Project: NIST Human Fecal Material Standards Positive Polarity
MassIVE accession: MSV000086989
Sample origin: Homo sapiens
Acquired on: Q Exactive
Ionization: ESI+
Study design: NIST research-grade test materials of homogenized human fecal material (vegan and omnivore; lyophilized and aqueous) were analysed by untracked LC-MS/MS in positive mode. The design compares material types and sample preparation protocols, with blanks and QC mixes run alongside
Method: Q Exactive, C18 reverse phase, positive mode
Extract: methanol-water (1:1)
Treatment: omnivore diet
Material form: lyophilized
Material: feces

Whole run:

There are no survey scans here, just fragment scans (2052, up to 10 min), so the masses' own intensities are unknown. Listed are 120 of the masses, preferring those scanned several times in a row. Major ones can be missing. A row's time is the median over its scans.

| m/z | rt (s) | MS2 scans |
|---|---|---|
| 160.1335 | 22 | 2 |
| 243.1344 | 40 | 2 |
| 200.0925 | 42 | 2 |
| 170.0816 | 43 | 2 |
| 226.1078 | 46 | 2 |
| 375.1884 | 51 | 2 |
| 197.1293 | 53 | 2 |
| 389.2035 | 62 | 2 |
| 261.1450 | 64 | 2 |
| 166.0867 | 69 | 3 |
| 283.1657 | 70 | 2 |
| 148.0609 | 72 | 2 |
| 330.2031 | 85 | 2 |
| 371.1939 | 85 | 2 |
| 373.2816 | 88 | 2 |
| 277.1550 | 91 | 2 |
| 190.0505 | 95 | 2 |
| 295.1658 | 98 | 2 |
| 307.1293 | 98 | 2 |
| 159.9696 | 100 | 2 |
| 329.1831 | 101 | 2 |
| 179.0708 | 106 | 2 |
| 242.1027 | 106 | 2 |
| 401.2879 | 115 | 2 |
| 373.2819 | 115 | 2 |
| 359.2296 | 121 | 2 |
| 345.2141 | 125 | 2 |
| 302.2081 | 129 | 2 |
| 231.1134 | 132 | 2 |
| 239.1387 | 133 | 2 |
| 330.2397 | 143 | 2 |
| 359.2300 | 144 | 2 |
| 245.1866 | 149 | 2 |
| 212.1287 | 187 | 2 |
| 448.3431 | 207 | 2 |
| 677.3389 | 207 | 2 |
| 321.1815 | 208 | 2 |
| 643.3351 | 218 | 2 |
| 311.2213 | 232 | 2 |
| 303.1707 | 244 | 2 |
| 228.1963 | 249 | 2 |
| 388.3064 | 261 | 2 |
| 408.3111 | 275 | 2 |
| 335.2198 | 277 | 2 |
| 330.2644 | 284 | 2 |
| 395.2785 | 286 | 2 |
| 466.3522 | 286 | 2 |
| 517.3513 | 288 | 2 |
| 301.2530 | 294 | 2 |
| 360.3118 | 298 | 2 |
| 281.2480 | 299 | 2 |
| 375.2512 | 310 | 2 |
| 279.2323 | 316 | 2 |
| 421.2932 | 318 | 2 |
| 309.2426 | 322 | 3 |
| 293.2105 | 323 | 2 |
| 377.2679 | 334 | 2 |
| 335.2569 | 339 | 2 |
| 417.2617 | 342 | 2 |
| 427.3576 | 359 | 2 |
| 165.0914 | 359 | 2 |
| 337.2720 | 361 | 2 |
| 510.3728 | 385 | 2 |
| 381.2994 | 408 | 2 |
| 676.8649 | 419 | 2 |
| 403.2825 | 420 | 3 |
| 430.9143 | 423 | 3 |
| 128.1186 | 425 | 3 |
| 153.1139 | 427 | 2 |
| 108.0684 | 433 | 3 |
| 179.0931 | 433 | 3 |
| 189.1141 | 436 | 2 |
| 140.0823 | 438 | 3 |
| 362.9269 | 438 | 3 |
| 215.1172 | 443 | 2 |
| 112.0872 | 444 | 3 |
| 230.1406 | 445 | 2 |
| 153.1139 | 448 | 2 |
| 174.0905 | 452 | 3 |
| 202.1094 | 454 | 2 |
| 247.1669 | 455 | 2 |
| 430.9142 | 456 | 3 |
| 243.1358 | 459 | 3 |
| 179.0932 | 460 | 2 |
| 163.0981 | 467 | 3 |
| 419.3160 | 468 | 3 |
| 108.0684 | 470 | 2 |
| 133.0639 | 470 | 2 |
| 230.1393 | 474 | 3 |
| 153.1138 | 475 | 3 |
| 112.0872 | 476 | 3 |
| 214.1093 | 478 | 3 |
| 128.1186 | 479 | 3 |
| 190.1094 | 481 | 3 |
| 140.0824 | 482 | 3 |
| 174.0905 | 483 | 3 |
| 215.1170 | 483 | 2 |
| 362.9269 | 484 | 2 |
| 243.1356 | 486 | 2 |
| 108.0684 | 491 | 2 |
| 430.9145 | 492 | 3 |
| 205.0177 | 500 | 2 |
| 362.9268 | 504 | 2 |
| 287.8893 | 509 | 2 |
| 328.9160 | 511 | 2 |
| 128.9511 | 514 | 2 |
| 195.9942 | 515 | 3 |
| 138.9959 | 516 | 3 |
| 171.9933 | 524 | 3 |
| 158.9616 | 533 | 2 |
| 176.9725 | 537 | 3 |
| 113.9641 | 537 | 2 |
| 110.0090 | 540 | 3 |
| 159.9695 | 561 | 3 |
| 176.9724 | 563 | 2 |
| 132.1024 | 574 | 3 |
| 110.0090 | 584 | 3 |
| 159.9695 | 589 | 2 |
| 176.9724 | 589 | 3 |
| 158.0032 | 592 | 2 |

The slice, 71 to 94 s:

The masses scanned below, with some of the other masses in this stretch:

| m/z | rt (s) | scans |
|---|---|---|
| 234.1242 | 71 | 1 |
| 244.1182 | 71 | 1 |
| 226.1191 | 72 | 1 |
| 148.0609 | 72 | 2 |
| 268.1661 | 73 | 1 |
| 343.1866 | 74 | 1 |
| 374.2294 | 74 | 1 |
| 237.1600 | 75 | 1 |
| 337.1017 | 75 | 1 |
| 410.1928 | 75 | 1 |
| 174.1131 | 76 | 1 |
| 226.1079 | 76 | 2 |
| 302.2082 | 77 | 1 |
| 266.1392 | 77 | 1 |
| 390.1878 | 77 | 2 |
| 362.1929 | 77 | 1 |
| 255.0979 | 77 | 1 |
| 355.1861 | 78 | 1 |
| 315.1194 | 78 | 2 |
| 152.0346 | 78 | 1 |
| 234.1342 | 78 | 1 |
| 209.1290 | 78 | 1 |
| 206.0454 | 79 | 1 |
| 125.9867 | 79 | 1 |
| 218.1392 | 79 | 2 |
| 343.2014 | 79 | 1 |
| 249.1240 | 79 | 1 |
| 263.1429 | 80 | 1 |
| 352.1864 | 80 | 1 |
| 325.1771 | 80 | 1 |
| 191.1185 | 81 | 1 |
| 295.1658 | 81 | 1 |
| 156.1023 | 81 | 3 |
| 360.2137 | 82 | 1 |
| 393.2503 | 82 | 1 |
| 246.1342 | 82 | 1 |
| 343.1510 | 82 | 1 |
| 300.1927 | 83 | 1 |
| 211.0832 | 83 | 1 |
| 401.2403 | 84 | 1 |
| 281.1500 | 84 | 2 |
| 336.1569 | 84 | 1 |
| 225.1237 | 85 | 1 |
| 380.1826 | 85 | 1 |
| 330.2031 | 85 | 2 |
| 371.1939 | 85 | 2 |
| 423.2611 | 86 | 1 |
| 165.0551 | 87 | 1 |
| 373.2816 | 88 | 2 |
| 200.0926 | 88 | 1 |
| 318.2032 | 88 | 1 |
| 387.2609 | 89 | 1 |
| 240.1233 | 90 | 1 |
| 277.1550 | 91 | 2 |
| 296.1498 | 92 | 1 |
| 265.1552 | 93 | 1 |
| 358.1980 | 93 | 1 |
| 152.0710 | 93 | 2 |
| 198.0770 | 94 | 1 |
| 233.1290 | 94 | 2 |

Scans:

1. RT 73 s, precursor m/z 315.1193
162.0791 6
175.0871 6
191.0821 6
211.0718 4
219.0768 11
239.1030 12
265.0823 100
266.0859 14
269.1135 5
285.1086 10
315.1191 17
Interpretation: C13H19N2O7+; most likely C13H18N2O7 as [M+H]+. No structure assigned. Class: Carboxylic acids and derivatives.
Assigned peaks: 175.0871 = C10H11N2O+ | 191.0821 = C10H11N2O2+ | 211.0718 = C9H11N2O4+ | 219.0768 = C11H11N2O3+ | 239.1030 = C11H15N2O4+ (loss of C2H4O3) | 265.0823 = C12H13N2O5+ | 269.1135 = C12H17N2O5+ (loss of CH2O2) | 285.1086 = C12H17N2O6+ (loss of CH2O) | 315.1191 = C13H19N2O7+ precursor
Possible structures for C13H18N2O7 [M+H]+ (probability): COC1=C(NC(CO)C(=O)O)C=C(CO)CC1=NCC(=O)O (in silico): 0.11 | not listed: 0.89

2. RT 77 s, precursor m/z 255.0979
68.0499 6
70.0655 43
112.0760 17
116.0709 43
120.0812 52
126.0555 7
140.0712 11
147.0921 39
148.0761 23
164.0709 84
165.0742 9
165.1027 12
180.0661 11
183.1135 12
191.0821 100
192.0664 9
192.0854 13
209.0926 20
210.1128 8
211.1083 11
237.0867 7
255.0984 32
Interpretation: Ion formula C11H15N2O5+; adduct and structure open. Class: Carboxylic acids and derivatives.
Assigned peaks: 68.0499 = C4H6N+ | 70.0655 = C4H8N+ | 112.0760 = C6H10NO+ | 116.0709 = C5H10NO2+ | 120.0812 = C8H10N+ | 126.0555 = C6H8NO2+ | 140.0712 = C7H10NO2+ | 147.0921 = C9H11N2+ | 148.0761 = C9H10NO+ | 164.0709 = C9H10NO2+ (loss of C2H5NO3) | 165.1027 = C9H13N2O+ (loss of C2H2O4) | 180.0661 = C9H10NO3+ (loss of C2H5NO2) | 183.1135 = C9H15N2O2+ (loss of C2O3) | 191.0821 = C10H11N2O2+ (loss of CH2O2 + H2O) | 192.0664 = C10H10NO3+ (loss of CH5NO2) | 209.0926 = C10H13N2O3+ (loss of CH2O2) | 211.1083 = C10H15N2O3+ (loss of CO2) | 237.0867 = C11H13N2O4+ (loss of H2O) | 255.0984 = C11H15N2O5+ precursor

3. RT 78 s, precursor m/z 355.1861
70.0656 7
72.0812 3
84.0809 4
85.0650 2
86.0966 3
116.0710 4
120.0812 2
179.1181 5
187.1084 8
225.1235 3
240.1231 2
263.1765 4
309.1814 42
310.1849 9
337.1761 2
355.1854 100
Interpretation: Tentative composition C17H27N2O6+. This scan alone may not settle the call.
Assigned peaks: 70.0656 = C4H8N+ | 72.0812 = C4H10N+ | 84.0809 = C5H10N+ | 85.0650 = C5H9O+ | 86.0966 = C5H12N+ | 116.0710 = C5H10NO2+ | 120.0812 = C8H10N+ | 179.1181 = C10H15N2O+ | 187.1084 = C8H15N2O3+ | 225.1235 = C11H17N2O3+ | 240.1231 = C12H18NO4+ | 263.1765 = C15H23N2O2+ (loss of C2H4O4) | 309.1814 = C16H25N2O4+ (loss of CH2O2) | 337.1761 = C17H25N2O5+ (loss of H2O) | 355.1854 = C17H27N2O6+ precursor

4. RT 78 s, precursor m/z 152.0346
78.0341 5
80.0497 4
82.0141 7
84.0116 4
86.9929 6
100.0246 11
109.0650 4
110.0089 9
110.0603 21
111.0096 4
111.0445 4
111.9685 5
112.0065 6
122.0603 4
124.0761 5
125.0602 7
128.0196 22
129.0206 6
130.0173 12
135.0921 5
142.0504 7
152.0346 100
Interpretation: Mass differences fit C2H2O3 to 78.0341. Low-mass fragments fit 80.0497 C5H6N+, 78.0341 C5H4N+. No formula scored well. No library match.

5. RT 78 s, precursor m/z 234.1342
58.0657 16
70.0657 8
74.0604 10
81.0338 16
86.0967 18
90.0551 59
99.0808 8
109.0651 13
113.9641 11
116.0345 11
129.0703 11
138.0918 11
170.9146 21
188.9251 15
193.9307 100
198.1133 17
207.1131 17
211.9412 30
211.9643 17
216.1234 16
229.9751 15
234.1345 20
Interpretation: Tentative composition C10H20NO5+. The call may need more than this one scan.

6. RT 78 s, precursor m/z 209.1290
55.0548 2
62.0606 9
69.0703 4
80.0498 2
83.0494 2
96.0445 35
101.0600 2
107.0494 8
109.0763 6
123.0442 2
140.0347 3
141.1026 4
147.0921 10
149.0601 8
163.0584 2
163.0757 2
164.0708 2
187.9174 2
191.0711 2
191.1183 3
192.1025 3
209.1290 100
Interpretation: Ion formula C11H17N2O2+; adduct and structure open.
Assigned peaks: 55.0548 = C4H7+ | 62.0606 = C2H8NO+ | 69.0703 = C5H9+ | 80.0498 = C5H6N+ | 83.0494 = C5H7O+ | 96.0445 = C5H6NO+ | 101.0600 = C5H9O2+ | 107.0494 = C7H7O+ | 109.0763 = C6H9N2+ | 123.0442 = C7H7O2+ (loss of C4H10N2) | 141.1026 = C7H13N2O+ (loss of C4H4O) | 147.0921 = C9H11N2+ (loss of C2H6O2) | 149.0601 = C9H9O2+ (loss of C2H8N2) | 163.0757 = C10H11O2+ (loss of CH6N2) | 164.0708 = C9H10NO2+ (loss of C2H7N) | 191.1183 = C11H15N2O+ (loss of H2O) | 192.1025 = C11H14NO2+ (loss of NH3) | 209.1290 = C11H17N2O2+ precursor

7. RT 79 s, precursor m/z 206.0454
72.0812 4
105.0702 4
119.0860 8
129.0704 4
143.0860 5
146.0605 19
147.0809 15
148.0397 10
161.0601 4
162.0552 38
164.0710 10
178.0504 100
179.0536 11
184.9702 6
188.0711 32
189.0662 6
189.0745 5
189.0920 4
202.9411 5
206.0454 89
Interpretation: Probably not a sample metabolite as such: calcium adduct ion, CaC5H11N4ONa+.

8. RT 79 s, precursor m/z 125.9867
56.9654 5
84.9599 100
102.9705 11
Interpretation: Probably not a sample metabolite as such: calcium adduct ion, CaC3H4NO2+.

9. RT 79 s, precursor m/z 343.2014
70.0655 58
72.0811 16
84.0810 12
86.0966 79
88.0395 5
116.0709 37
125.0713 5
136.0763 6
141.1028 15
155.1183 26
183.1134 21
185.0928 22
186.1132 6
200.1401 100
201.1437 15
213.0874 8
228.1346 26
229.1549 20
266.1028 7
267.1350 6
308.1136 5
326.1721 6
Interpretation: Low-mass fragments fit 155.1183 C8H15N2O+, 141.1028 C7H13N2O+, 136.0763 C8H10NO+, 125.0713 C6H9N2O+, 116.0709 C5H10NO2+, 88.0395 C3H6NO2+, 86.0966 C5H12N+, 84.0810 C5H10N+, 72.0811 C4H10N+, 70.0655 C4H8N+. Commonly read as 86.0966 (leucine or isoleucine immonium), 70.0655 (proline immonium), though other structures fit. No formula scored well. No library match.

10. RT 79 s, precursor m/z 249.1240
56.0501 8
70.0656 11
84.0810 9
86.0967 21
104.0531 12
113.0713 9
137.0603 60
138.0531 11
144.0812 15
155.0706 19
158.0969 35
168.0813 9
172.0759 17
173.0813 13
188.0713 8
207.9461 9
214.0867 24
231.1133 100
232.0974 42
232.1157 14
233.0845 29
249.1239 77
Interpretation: Ion formula C13H17N2O3+; adduct and structure open.
Assigned peaks: 56.0501 = C3H6N+ | 70.0656 = C4H8N+ | 84.0810 = C5H10N+ | 86.0967 = C5H12N+ | 113.0713 = C5H9N2O+ | 137.0603 = C8H9O2+ | 144.0812 = C10H10N+ | 155.0706 = C8H11O3+ (loss of C5H6N2) | 158.0969 = C11H12N+ (loss of C2H5NO3) | 168.0813 = C12H10N+ | 172.0759 = C11H10NO+ (loss of C2H7NO2) | 188.0713 = C11H10NO2+ (loss of C2H7NO) | 214.0867 = C13H12NO2+ (loss of H2O + NH3) | 231.1133 = C13H15N2O2+ (loss of H2O) | 232.0974 = C13H14NO3+ (loss of NH3) | 249.1239 = C13H17N2O3+ precursor

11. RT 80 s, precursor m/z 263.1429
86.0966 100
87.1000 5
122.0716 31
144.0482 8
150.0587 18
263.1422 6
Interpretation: [M+H]+ of C11H22N2O3S; probably Leu-met, CSCCC(NC(=O)C(N)CC(C)C)C(=O)O or a near isomer. Class: Carboxylic acids and derivatives.
Assigned peaks: 86.0966 = C5H12N+ | 144.0482 = C6H10NOS+ | 150.0587 = C5H12NO2S+ | 263.1422 = C11H23N2O3S+ precursor
Possible structures for C11H22N2O3S [M+H]+ (probability): Leu-met, CSCCC(NC(=O)C(N)CC(C)C)C(=O)O: 0.43 | H-Ile-Met-OH, CCC(C)C(N)C(=O)NC(CCSC)C(=O)O: 0.08 | not listed: 0.49

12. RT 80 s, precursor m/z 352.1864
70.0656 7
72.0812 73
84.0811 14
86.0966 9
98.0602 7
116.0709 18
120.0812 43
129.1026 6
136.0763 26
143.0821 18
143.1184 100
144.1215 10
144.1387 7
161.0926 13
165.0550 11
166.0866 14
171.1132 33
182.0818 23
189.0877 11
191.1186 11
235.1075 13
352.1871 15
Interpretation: Tentatively Ala-Val-Tyr, CC(N)C(=O)NC(C(=O)NC(Cc1ccc(O)cc1)C(=O)O)C(C)C or a related isomer (C17H25N3O5, [M+H]+). Class: Polypeptides.
Assigned peaks: 70.0656 = C4H8N+ | 72.0812 = C4H10N+ | 84.0811 = C5H10N+ | 86.0966 = C5H12N+ | 98.0602 = C5H8NO+ | 116.0709 = C5H10NO2+ | 120.0812 = C8H10N+ | 129.1026 = C6H13N2O+ | 136.0763 = C8H10NO+ | 143.0821 = C6H11N2O2+ | 143.1184 = C7H15N2O+ | 144.1387 = C8H18NO+ | 161.0926 = C6H13N2O3+ | 165.0550 = C9H9O3+ | 166.0866 = C9H12NO2+ | 171.1132 = C8H15N2O2+ | 182.0818 = C9H12NO3+ | 189.0877 = C7H13N2O4+ | 191.1186 = C11H15N2O+ | 235.1075 = C12H15N2O3+ | 352.1871 = C17H26N3O5+ precursor

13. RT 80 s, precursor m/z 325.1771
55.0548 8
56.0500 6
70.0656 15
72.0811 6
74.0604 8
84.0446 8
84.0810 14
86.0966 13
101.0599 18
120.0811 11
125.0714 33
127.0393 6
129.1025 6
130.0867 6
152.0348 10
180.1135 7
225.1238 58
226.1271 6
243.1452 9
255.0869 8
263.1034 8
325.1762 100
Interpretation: Low-mass fragments fit 130.0867 C6H12NO2+, 129.1025 C6H13N2O+, 127.0393 C6H7O3+, 125.0714 C6H9N2O+, 120.0811 C8H10N+, 101.0599 C5H9O2+, 86.0966 C5H12N+, 84.0810 C5H10N+, 84.0446 C4H6NO+, 74.0604 C3H8NO+, 72.0811 C4H10N+, 70.0656 C4H8N+, 56.0500 C3H6N+, 55.0548 C4H7+. Commonly read as 120.0811 (phenylalanine immonium), 86.0966 (leucine or isoleucine immonium), 84.0810 (lysine or pipecolate immonium), though other structures fit. Formula candidates: C16H25N2O5+, score 0.10. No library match.

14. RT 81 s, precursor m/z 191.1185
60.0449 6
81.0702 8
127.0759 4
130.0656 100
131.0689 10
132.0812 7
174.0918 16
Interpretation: Likely Tryptophanol, NC(CO)Cc1c[nH]c2ccccc12 (C11H14N2O, [M+H]+). Class: Indoles and derivatives.
Assigned peaks: 60.0449 = C2H6NO+ | 81.0702 = C6H9+ | 130.0656 = C9H8N+ indolylmethyl (quinolinium) | 132.0812 = C9H10N+ (loss of C2H5NO) | 174.0918 = C11H12NO+ (loss of NH3)
Possible structures for C11H14N2O [M+H]+ (probability): Tryptophanol, NC(CO)Cc1c[nH]c2ccccc12: 0.72 | not listed: 0.28

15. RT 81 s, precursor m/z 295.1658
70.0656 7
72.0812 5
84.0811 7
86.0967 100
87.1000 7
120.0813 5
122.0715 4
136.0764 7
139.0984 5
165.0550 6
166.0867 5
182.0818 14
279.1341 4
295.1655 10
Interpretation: [M+H]+ of C15H22N2O4; probably H-Leu-Tyr-OH, CC(C)CC(N)C(=O)NC(Cc1ccc(O)cc1)C(=O)O or a near isomer. Class: Carboxylic acids and derivatives.
Assigned peaks: 70.0656 = C4H8N+ | 72.0812 = C4H10N+ | 84.0811 = C5H10N+ | 86.0967 = C5H12N+ | 120.0813 = C8H10N+ | 136.0764 = C8H10NO+ | 165.0550 = C9H9O3+ | 166.0867 = C9H12NO2+ | 182.0818 = C9H12NO3+ | 279.1341 = C14H19N2O4+ (loss of CH4) | 295.1655 = C15H23N2O4+ precursor
Possible structures for C15H22N2O4 [M+H]+ (probability): H-Leu-Tyr-OH, CC(C)CC(N)C(=O)NC(Cc1ccc(O)cc1)C(=O)O: 0.31 | Ile-Tyr, CCC(C)C(N)C(=O)NC(Cc1ccc(O)cc1)C(=O)O: 0.09 | not listed: 0.60

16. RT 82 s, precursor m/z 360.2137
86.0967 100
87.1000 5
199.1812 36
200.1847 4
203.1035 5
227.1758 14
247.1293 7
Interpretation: C16H30N3O6+; most likely C16H29N3O6 as [M+H]+. No structure assigned.
Assigned peaks: 86.0967 = C5H12N+ | 199.1812 = C11H23N2O+ | 203.1035 = C8H15N2O4+ | 227.1758 = C12H23N2O2+ | 247.1293 = C10H19N2O5+
Possible structures for C16H29N3O6 [M+H]+ (probability): Ile-Ile-Asp, CCC(C)C(N)C(=O)NC(C(=O)NC(CC(=O)O)C(=O)O)C(C)CC: 0.11 | Ile-Leu-Asp, CCC(C)C(N)C(=O)NC(CC(C)C)C(=O)NC(CC(=O)O)C(=O)O: 0.09 | Leu-Ile-Asp, CCC(C)C(NC(=O)C(N)CC(C)C)C(=O)NC(CC(=O)O)C(=O)O: 0.08 | Leu-Leu-Asp, CC(C)CC(N)C(=O)NC(CC(C)C)C(=O)NC(CC(=O)O)C(=O)O: 0.06 | not listed: 0.66

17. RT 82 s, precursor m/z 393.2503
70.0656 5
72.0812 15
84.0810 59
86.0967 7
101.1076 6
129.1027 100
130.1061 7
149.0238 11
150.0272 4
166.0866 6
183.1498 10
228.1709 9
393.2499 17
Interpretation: [M+H]+ of C20H32N4O4; probably Val-Lys-Phe, CC(C)C(N)C(=O)NC(CCCCN)C(=O)NC(Cc1ccccc1)C(=O)O or a near isomer. Class: Polypeptides.
Assigned peaks: 70.0656 = C4H8N+ | 72.0812 = C4H10N+ | 84.0810 = C5H10N+ | 86.0967 = C5H12N+ | 101.1076 = C5H13N2+ | 129.1027 = C6H13N2O+ | 149.0238 = C8H5O3+ | 166.0866 = C9H12NO2+ | 183.1498 = C10H19N2O+ | 228.1709 = C11H22N3O2+ | 393.2499 = C20H33N4O4+ precursor

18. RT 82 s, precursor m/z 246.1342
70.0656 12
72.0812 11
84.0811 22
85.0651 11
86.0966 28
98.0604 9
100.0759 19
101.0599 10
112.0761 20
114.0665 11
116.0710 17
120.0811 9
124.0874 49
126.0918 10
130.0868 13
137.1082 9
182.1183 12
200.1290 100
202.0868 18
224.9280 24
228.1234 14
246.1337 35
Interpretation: C11H20NO5+; most likely C11H19NO5 as [M+H]+. No structure assigned. Class: Carboxylic acids and derivatives.
Assigned peaks: 70.0656 = C4H8N+ | 72.0812 = C4H10N+ | 84.0811 = C5H10N+ | 85.0651 = C5H9O+ | 86.0966 = C5H12N+ | 98.0604 = C5H8NO+ | 100.0759 = C5H10NO+ | 101.0599 = C5H9O2+ | 112.0761 = C6H10NO+ | 116.0710 = C5H10NO2+ | 120.0811 = C8H10N+ | 130.0868 = C6H12NO2+ | 182.1183 = C10H16NO2+ (loss of CH2O2 + H2O) | 200.1290 = C10H18NO3+ (loss of CH2O2) | 228.1234 = C11H18NO4+ (loss of H2O) | 246.1337 = C11H20NO5+ precursor

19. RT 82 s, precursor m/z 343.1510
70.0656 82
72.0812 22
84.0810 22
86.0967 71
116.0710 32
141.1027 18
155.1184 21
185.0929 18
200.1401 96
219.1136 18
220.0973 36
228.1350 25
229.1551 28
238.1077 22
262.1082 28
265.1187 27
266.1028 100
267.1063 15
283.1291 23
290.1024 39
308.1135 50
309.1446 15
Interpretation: Tentative composition C15H23N2O7+. The call may need more than this one scan.
Assigned peaks: 70.0656 = C4H8N+ | 72.0812 = C4H10N+ | 84.0810 = C5H10N+ | 86.0967 = C5H12N+ | 116.0710 = C5H10NO2+ | 141.1027 = C7H13N2O+ | 155.1184 = C8H15N2O+ | 185.0929 = C8H13N2O3+ | 219.1136 = C12H15N2O2+ | 220.0973 = C12H14NO3+ | 229.1551 = C11H21N2O3+ | 238.1077 = C12H16NO4+ | 262.1082 = C14H16NO4+ | 265.1187 = C13H17N2O4+ (loss of C2H6O3) | 266.1028 = C13H16NO5+ (loss of C2H7NO2) | 283.1291 = C13H19N2O5+ (loss of C2H4O2) | 290.1024 = C15H16NO5+ (loss of 2 H2O + NH3) | 308.1135 = C15H18NO6+ (loss of H2O + NH3)

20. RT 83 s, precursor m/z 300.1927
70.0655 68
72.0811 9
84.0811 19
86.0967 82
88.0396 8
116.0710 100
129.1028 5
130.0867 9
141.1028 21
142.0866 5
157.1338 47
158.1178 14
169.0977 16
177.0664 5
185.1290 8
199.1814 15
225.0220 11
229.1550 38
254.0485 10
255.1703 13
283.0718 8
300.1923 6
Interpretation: C14H26N3O4+; most likely C14H25N3O4 as [M+H]+. No structure assigned. Class: Carboxylic acids and derivatives.
Assigned peaks: 70.0655 = C4H8N+ | 72.0811 = C4H10N+ | 84.0811 = C5H10N+ | 86.0967 = C5H12N+ | 88.0396 = C3H6NO2+ | 116.0710 = C5H10NO2+ | 129.1028 = C6H13N2O+ | 130.0867 = C6H12NO2+ | 141.1028 = C7H13N2O+ | 142.0866 = C7H12NO2+ | 157.1338 = C8H17N2O+ | 158.1178 = C8H16NO2+ | 169.0977 = C8H13N2O2+ | 185.1290 = C9H17N2O2+ | 199.1814 = C11H23N2O+ | 229.1550 = C11H21N2O3+ (loss of C3H5NO) | 255.1703 = C13H23N2O3+ (loss of CH3NO) | 300.1923 = C14H26N3O4+ precursor
Possible structures for C14H25N3O4 [M+H]+ (probability): Ala-Ile-Pro, CCC(C)C(NC(=O)C(C)N)C(=O)N1CCCC1C(=O)O: 0.50 | Ala-Leu-Pro, CC(C)CC(NC(=O)C(C)N)C(=O)N1CCCC1C(=O)O: 0.04 | Leu-Ala-Pro, CC(C)CC(N)C(=O)NC(C)C(=O)N1CCCC1C(=O)O: 0.03 | not listed: 0.43

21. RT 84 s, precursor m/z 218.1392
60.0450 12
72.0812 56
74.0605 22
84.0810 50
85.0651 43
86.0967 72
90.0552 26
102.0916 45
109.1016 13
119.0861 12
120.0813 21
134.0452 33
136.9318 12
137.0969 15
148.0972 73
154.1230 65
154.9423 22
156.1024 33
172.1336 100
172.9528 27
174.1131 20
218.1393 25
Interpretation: Ion formula C10H20NO4+; adduct and structure open. Class: Carboxylic acids and derivatives.
Assigned peaks: 60.0450 = C2H6NO+ | 72.0812 = C4H10N+ | 74.0605 = C3H8NO+ | 84.0810 = C5H10N+ | 85.0651 = C5H9O+ | 86.0967 = C5H12N+ | 90.0552 = C3H8NO2+ | 102.0916 = C5H12NO+ | 109.1016 = C8H13+ | 119.0861 = C9H11+ | 120.0813 = C8H10N+ | 134.0452 = C4H8NO4+ (loss of C6H12) | 137.0969 = C9H13O+ | 148.0972 = C6H14NO3+ (loss of C4H6O) | 154.1230 = C9H16NO+ (loss of CH2O2 + H2O) | 156.1024 = C8H14NO2+ (loss of C2H6O2) | 172.1336 = C9H18NO2+ (loss of CH2O2) | 174.1131 = C8H16NO3+ (loss of C2H4O) | 218.1393 = C10H20NO4+ precursor

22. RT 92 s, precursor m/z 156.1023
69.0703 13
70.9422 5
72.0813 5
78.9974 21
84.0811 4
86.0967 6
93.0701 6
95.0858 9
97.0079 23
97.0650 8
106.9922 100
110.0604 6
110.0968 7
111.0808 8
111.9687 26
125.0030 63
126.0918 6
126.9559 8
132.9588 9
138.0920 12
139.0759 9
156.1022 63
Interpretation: C8H14NO2+; most likely C8H13NO2 as [M+H]+. No structure assigned. Some main peaks are unassigned, so the spectrum may be mixed.

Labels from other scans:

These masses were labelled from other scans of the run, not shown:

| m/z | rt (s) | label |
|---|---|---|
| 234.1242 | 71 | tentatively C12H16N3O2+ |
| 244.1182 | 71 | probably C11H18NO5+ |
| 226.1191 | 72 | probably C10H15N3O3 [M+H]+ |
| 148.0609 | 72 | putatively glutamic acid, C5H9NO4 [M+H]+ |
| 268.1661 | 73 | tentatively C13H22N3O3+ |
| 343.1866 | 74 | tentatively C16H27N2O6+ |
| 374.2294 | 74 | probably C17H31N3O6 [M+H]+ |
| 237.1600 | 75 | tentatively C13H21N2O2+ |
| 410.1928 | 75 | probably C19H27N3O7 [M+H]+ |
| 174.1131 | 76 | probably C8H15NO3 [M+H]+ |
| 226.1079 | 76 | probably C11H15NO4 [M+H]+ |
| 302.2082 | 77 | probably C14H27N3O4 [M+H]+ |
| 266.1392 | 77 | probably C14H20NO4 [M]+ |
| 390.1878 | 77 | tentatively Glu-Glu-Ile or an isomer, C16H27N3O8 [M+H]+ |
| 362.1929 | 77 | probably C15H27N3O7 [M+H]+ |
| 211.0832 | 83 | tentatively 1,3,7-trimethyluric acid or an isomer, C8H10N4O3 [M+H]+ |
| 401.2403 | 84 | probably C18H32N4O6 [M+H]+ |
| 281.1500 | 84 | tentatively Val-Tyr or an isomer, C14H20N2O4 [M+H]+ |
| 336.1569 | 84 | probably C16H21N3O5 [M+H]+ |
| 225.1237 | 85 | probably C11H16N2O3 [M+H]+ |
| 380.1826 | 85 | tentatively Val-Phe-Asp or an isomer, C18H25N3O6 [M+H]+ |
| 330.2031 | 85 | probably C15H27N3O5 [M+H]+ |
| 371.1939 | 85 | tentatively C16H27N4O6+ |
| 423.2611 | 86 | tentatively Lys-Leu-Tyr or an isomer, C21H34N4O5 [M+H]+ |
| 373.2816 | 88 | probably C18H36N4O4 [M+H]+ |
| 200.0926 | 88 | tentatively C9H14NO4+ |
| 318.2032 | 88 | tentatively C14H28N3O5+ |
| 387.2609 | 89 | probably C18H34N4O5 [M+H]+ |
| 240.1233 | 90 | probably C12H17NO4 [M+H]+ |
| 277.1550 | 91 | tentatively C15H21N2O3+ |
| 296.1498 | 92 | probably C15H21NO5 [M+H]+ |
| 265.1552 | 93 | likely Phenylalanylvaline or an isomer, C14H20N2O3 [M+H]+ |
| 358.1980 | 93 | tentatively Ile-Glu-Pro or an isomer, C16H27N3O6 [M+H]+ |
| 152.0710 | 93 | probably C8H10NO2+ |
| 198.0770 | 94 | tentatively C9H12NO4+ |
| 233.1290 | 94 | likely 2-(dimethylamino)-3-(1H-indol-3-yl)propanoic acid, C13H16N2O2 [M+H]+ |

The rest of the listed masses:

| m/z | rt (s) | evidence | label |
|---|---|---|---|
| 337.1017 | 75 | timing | probably [M+Na]+ of the molecule that gives 315.1194 (C13H18N2O7) |
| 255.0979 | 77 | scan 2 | C11H15N2O5+ |
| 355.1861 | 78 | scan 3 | tentatively C17H27N2O6+ |
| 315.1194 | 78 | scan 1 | probably C13H18N2O7 [M+H]+ |
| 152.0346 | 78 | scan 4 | unassigned |
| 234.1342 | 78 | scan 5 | tentatively C10H20NO5+ |
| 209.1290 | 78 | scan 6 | C11H17N2O2+ |
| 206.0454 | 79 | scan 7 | probably a calcium adduct ion |
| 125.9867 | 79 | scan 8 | probably a calcium adduct ion |
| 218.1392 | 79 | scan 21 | C10H20NO4+ |
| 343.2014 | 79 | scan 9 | unassigned |
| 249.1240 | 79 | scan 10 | C13H17N2O3+ |
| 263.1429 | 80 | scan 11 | likely Leu-met or an isomer, C11H22N2O3S [M+H]+ |
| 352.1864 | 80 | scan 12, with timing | tentatively Ala-Val-Tyr or an isomer, C17H25N3O5 [M+H]+, though it may just be [M+Na]+ of the molecule that gives 330.2031 (C15H27N3O5) |
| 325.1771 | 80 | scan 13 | unassigned |
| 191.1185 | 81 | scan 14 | likely Tryptophanol, C11H14N2O [M+H]+ |
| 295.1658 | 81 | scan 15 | likely H-Leu-Tyr-OH or an isomer, C15H22N2O4 [M+H]+ |
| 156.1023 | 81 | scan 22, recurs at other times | probably C8H13NO2 [M+H]+ (the spectrum may be mixed) (perhaps background, or a peak's tail) |
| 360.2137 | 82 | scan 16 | probably C16H29N3O6 [M+H]+ |
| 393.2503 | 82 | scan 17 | likely Val-Lys-Phe or an isomer, C20H32N4O4 [M+H]+ |
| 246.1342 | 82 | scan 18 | probably C11H19NO5 [M+H]+ |
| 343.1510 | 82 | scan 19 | tentatively C15H23N2O7+ |
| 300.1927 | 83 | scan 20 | probably C14H25N3O4 [M+H]+ |
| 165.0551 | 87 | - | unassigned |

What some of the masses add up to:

- At 78 s, 2 masses probably come from one molecule, C13H18N2O7: 315.1194 [M+H]+ and 337.1017 [M+Na]+.